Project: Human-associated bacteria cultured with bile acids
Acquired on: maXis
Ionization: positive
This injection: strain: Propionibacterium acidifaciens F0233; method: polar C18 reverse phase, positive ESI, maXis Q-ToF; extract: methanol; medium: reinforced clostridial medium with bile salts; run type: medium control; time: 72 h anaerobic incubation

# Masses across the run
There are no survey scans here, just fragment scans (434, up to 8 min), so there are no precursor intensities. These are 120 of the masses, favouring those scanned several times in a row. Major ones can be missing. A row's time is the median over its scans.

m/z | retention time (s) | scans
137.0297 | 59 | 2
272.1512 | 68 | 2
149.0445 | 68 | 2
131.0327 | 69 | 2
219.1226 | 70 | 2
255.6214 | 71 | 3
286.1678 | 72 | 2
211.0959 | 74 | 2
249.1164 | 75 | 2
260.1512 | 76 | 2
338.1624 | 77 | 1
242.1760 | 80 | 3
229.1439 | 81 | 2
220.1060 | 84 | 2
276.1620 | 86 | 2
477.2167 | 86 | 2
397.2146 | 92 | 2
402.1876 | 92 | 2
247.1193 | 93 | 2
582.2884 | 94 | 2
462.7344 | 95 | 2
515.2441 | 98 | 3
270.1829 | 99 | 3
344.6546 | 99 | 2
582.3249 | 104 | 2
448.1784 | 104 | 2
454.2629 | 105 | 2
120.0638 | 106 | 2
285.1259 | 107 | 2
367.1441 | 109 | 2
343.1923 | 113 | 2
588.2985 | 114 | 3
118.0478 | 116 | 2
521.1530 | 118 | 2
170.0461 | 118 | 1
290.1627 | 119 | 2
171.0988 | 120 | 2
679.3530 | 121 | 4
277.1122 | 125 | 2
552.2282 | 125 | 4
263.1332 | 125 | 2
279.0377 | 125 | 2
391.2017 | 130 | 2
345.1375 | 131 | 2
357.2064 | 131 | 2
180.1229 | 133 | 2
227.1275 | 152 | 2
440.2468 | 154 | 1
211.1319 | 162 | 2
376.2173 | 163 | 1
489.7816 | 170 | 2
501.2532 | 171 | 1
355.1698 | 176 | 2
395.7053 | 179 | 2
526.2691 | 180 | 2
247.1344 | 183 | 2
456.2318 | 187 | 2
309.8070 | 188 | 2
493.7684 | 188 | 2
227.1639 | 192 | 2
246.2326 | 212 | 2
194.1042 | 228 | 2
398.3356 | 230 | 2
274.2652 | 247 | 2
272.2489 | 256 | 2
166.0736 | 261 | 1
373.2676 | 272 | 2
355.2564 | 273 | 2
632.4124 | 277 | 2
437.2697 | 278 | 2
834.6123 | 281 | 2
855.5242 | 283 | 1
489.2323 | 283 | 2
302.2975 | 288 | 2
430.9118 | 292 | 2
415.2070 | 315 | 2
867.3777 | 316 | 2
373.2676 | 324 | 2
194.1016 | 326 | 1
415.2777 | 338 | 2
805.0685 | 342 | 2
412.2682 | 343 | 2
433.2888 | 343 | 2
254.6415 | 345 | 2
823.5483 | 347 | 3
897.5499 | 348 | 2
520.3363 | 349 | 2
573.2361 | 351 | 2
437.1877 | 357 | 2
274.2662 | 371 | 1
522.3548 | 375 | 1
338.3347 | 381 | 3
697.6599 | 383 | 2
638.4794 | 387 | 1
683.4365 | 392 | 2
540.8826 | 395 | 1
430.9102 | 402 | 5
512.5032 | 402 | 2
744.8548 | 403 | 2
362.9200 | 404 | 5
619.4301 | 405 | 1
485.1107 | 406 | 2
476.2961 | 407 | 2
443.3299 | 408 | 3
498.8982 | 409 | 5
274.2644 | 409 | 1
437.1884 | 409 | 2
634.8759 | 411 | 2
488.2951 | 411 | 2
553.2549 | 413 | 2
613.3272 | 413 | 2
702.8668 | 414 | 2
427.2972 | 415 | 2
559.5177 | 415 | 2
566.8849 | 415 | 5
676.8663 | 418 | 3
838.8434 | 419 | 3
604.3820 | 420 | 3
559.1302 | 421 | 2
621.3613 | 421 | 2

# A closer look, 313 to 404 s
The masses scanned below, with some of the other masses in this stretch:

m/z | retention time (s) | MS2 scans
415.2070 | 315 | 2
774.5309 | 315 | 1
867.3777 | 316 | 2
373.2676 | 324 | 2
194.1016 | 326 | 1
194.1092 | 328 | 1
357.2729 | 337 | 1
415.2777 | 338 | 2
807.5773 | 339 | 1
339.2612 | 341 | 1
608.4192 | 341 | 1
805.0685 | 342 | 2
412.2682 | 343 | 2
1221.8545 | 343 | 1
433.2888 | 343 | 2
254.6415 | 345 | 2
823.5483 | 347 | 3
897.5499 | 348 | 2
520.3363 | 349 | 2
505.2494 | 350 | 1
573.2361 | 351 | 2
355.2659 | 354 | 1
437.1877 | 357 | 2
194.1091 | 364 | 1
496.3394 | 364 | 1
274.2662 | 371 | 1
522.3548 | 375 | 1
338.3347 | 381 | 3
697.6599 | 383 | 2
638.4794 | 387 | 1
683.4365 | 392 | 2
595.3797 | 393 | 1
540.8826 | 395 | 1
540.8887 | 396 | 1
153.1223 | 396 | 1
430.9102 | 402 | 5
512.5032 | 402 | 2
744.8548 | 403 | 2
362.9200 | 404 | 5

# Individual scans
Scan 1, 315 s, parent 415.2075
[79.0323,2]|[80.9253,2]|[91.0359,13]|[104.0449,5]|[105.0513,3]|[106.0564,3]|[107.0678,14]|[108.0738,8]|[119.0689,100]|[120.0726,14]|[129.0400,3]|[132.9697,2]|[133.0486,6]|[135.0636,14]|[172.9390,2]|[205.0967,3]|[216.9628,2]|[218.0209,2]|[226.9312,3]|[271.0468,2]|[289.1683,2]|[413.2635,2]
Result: Ion formula probably C22H32NaO6+. This scan alone may not settle the call.

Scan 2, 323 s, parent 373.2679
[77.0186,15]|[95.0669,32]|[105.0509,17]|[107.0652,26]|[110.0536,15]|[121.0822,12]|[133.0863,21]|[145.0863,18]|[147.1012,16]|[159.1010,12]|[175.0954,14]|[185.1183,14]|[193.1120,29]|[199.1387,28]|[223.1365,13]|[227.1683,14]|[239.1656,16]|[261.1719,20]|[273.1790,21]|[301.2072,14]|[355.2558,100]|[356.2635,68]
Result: Ion formula probably C19H37N2O5+. This scan alone may not settle the call.

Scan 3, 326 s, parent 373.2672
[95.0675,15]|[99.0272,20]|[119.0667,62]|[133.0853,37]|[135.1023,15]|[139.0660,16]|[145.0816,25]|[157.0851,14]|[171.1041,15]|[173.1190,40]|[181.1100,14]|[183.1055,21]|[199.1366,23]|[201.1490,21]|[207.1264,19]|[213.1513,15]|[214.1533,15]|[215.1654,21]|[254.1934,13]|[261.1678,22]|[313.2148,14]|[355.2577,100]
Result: Ion formula probably C19H37N2O5+. This scan alone may not settle the call.
Chance of each structure for C19H36N2O5 [M+H]+: Lipoxamycin, CC(C)CCCC(=O)CCCCCCC(=O)CCN(O)C(=O)C(N)CO: 0.24; 2-amino-N-(3,10-dioxohexadecyl)-N,3-dihydroxypropanamide, CCCCCCC(=O)CCCCCCC(=O)CCN(O)C(=O)C(N)CO: 0.08; not listed: 0.68

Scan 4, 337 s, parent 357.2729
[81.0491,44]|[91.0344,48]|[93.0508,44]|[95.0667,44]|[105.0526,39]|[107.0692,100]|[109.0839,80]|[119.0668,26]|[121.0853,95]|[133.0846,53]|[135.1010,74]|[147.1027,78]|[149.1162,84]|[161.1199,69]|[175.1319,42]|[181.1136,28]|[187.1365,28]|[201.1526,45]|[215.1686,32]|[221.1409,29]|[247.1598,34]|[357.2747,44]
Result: By mass alone: 149.1162 C7H17O3+, 135.1010 C6H15O3+, 121.0853 C5H13O3+.

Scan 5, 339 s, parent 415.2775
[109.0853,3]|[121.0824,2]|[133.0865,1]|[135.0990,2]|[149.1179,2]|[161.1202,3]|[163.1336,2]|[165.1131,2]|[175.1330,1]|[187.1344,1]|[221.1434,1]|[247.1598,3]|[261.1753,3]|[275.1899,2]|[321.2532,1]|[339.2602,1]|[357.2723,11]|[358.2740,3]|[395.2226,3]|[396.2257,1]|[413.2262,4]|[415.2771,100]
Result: By mass alone: 163.1336 C8H19O3+, 149.1179 C7H17O3+, 133.0865 C6H13O3+.

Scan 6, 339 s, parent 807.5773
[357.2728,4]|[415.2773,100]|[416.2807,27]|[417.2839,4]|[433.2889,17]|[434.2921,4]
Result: Ion formula C48H80NaO8+; adduct and structure open. This scan alone may not settle the call. Some main peaks are unassigned, so the spectrum may be mixed.

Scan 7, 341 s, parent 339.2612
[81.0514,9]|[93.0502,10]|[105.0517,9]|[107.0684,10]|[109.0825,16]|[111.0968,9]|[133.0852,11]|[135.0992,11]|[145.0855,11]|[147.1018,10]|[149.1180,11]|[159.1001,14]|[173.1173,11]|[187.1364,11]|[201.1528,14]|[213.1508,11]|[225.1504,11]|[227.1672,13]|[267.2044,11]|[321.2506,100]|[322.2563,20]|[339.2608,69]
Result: Mass differences fit H2O to 321.2506. By mass alone: 149.1180 C7H17O3+, 147.1018 C7H15O3+.

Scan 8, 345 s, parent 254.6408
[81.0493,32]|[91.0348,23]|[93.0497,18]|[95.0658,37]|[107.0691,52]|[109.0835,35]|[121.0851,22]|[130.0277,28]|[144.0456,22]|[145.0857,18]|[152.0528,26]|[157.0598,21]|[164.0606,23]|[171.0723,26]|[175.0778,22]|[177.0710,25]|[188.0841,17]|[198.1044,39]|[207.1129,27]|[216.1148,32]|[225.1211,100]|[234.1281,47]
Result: Unknown.

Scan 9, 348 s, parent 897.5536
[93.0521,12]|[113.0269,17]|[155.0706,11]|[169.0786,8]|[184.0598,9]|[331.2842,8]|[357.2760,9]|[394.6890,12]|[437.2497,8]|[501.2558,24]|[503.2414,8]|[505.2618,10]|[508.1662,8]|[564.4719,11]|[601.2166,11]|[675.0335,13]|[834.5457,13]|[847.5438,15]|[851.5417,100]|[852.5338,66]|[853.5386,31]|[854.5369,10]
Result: Mass differences fit CH3NO to 852.5338. By mass alone: 155.0706 C8H11O3+.

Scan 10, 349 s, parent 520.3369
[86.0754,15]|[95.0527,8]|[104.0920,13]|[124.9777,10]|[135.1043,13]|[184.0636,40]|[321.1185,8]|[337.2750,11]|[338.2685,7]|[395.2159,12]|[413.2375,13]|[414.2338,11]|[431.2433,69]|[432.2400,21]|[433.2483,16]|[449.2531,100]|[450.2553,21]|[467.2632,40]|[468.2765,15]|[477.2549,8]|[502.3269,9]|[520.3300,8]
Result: Ion formula probably C26H51NO7P+. This scan alone may not settle the call.

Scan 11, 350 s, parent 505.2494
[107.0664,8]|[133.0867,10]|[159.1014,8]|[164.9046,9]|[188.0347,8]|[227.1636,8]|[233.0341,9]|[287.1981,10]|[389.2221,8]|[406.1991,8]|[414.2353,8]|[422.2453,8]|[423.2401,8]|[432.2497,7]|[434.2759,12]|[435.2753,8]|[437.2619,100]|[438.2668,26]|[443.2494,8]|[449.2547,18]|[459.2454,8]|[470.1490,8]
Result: Ion formula probably C25H37N4O5S+. This scan alone may not settle the call.

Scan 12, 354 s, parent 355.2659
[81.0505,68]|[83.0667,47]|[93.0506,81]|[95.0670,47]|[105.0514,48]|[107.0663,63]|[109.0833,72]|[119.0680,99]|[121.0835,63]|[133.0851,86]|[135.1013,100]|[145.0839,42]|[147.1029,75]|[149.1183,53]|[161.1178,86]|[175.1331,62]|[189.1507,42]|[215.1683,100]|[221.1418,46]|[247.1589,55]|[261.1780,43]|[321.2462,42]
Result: By mass alone: 135.1013 C6H15O3+.

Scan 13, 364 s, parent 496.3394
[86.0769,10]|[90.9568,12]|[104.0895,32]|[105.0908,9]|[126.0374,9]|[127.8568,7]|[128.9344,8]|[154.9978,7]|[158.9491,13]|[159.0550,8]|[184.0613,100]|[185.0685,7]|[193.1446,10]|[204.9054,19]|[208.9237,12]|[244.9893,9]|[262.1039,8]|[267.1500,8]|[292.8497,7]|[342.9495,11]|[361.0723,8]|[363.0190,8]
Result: Ion formula probably C24H51NO7P+.

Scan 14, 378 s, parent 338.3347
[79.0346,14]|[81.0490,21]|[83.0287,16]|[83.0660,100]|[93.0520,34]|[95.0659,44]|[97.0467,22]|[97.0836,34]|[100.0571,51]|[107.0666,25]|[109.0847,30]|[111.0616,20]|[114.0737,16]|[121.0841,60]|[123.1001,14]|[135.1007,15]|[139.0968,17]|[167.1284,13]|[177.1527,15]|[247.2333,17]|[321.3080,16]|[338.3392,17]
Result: Mass differences fit NH3 to 321.3080. By mass alone: 135.1007 C6H15O3+.

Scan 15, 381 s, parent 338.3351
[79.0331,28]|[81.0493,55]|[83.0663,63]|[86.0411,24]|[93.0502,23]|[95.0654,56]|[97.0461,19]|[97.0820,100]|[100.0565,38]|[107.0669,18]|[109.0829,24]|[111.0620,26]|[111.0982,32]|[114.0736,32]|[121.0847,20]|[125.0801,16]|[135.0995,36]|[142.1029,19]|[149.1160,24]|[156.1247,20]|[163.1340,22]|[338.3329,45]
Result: No confident match or formula.

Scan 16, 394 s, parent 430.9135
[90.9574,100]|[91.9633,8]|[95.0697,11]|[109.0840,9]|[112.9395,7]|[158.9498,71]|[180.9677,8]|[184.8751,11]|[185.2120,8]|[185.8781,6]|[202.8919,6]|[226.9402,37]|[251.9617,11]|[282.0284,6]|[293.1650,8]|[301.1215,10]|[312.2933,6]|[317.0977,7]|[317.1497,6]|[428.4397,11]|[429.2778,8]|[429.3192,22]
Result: Likely salt cluster ion.

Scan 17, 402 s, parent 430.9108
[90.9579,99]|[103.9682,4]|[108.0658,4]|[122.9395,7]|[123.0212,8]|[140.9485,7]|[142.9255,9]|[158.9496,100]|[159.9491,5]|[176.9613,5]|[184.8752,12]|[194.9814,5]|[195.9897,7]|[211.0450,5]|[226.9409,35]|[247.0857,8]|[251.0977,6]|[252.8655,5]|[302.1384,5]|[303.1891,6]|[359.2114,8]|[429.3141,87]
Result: Likely salt cluster ion.

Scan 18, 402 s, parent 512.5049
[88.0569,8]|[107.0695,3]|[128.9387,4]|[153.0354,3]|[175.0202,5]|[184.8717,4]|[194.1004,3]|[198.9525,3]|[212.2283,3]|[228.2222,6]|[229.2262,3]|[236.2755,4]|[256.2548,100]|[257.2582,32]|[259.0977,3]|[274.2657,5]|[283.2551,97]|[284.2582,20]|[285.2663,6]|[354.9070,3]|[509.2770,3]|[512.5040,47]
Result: Ion formula C32H66NO3+; adduct and structure open. This scan alone may not settle the call. Some main peaks are unassigned, so the spectrum may be mixed.

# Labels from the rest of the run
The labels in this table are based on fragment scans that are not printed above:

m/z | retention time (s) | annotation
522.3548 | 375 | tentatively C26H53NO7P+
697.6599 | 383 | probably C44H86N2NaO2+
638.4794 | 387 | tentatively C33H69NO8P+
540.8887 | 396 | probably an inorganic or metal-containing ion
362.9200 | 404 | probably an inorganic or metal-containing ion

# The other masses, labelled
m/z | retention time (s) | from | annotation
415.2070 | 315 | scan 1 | tentatively C22H32NaO6+
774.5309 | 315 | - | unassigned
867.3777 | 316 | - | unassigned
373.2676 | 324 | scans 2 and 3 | tentatively C19H37N2O5+
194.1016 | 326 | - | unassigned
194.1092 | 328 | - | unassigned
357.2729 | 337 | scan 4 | unassigned
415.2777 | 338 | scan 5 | unassigned
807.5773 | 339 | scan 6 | probably C48H80NaO8+ (the spectrum may be mixed)
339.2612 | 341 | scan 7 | unassigned
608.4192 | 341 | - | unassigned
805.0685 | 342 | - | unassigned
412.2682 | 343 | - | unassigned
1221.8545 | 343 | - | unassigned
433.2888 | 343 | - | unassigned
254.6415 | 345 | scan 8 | unassigned
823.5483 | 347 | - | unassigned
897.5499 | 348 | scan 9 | unassigned
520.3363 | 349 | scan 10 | tentatively C26H51NO7P+
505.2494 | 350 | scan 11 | tentatively C25H37N4O5S+
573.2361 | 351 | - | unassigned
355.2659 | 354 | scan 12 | unassigned
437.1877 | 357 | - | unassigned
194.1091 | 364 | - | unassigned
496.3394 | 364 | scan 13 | tentatively C24H51NO7P+
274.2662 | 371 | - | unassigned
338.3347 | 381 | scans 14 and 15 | unassigned
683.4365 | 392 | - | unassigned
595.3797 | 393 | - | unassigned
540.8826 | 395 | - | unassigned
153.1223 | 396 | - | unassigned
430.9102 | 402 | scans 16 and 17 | probably a salt cluster ion
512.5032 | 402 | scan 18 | probably C32H66NO3+ (the spectrum may be mixed)
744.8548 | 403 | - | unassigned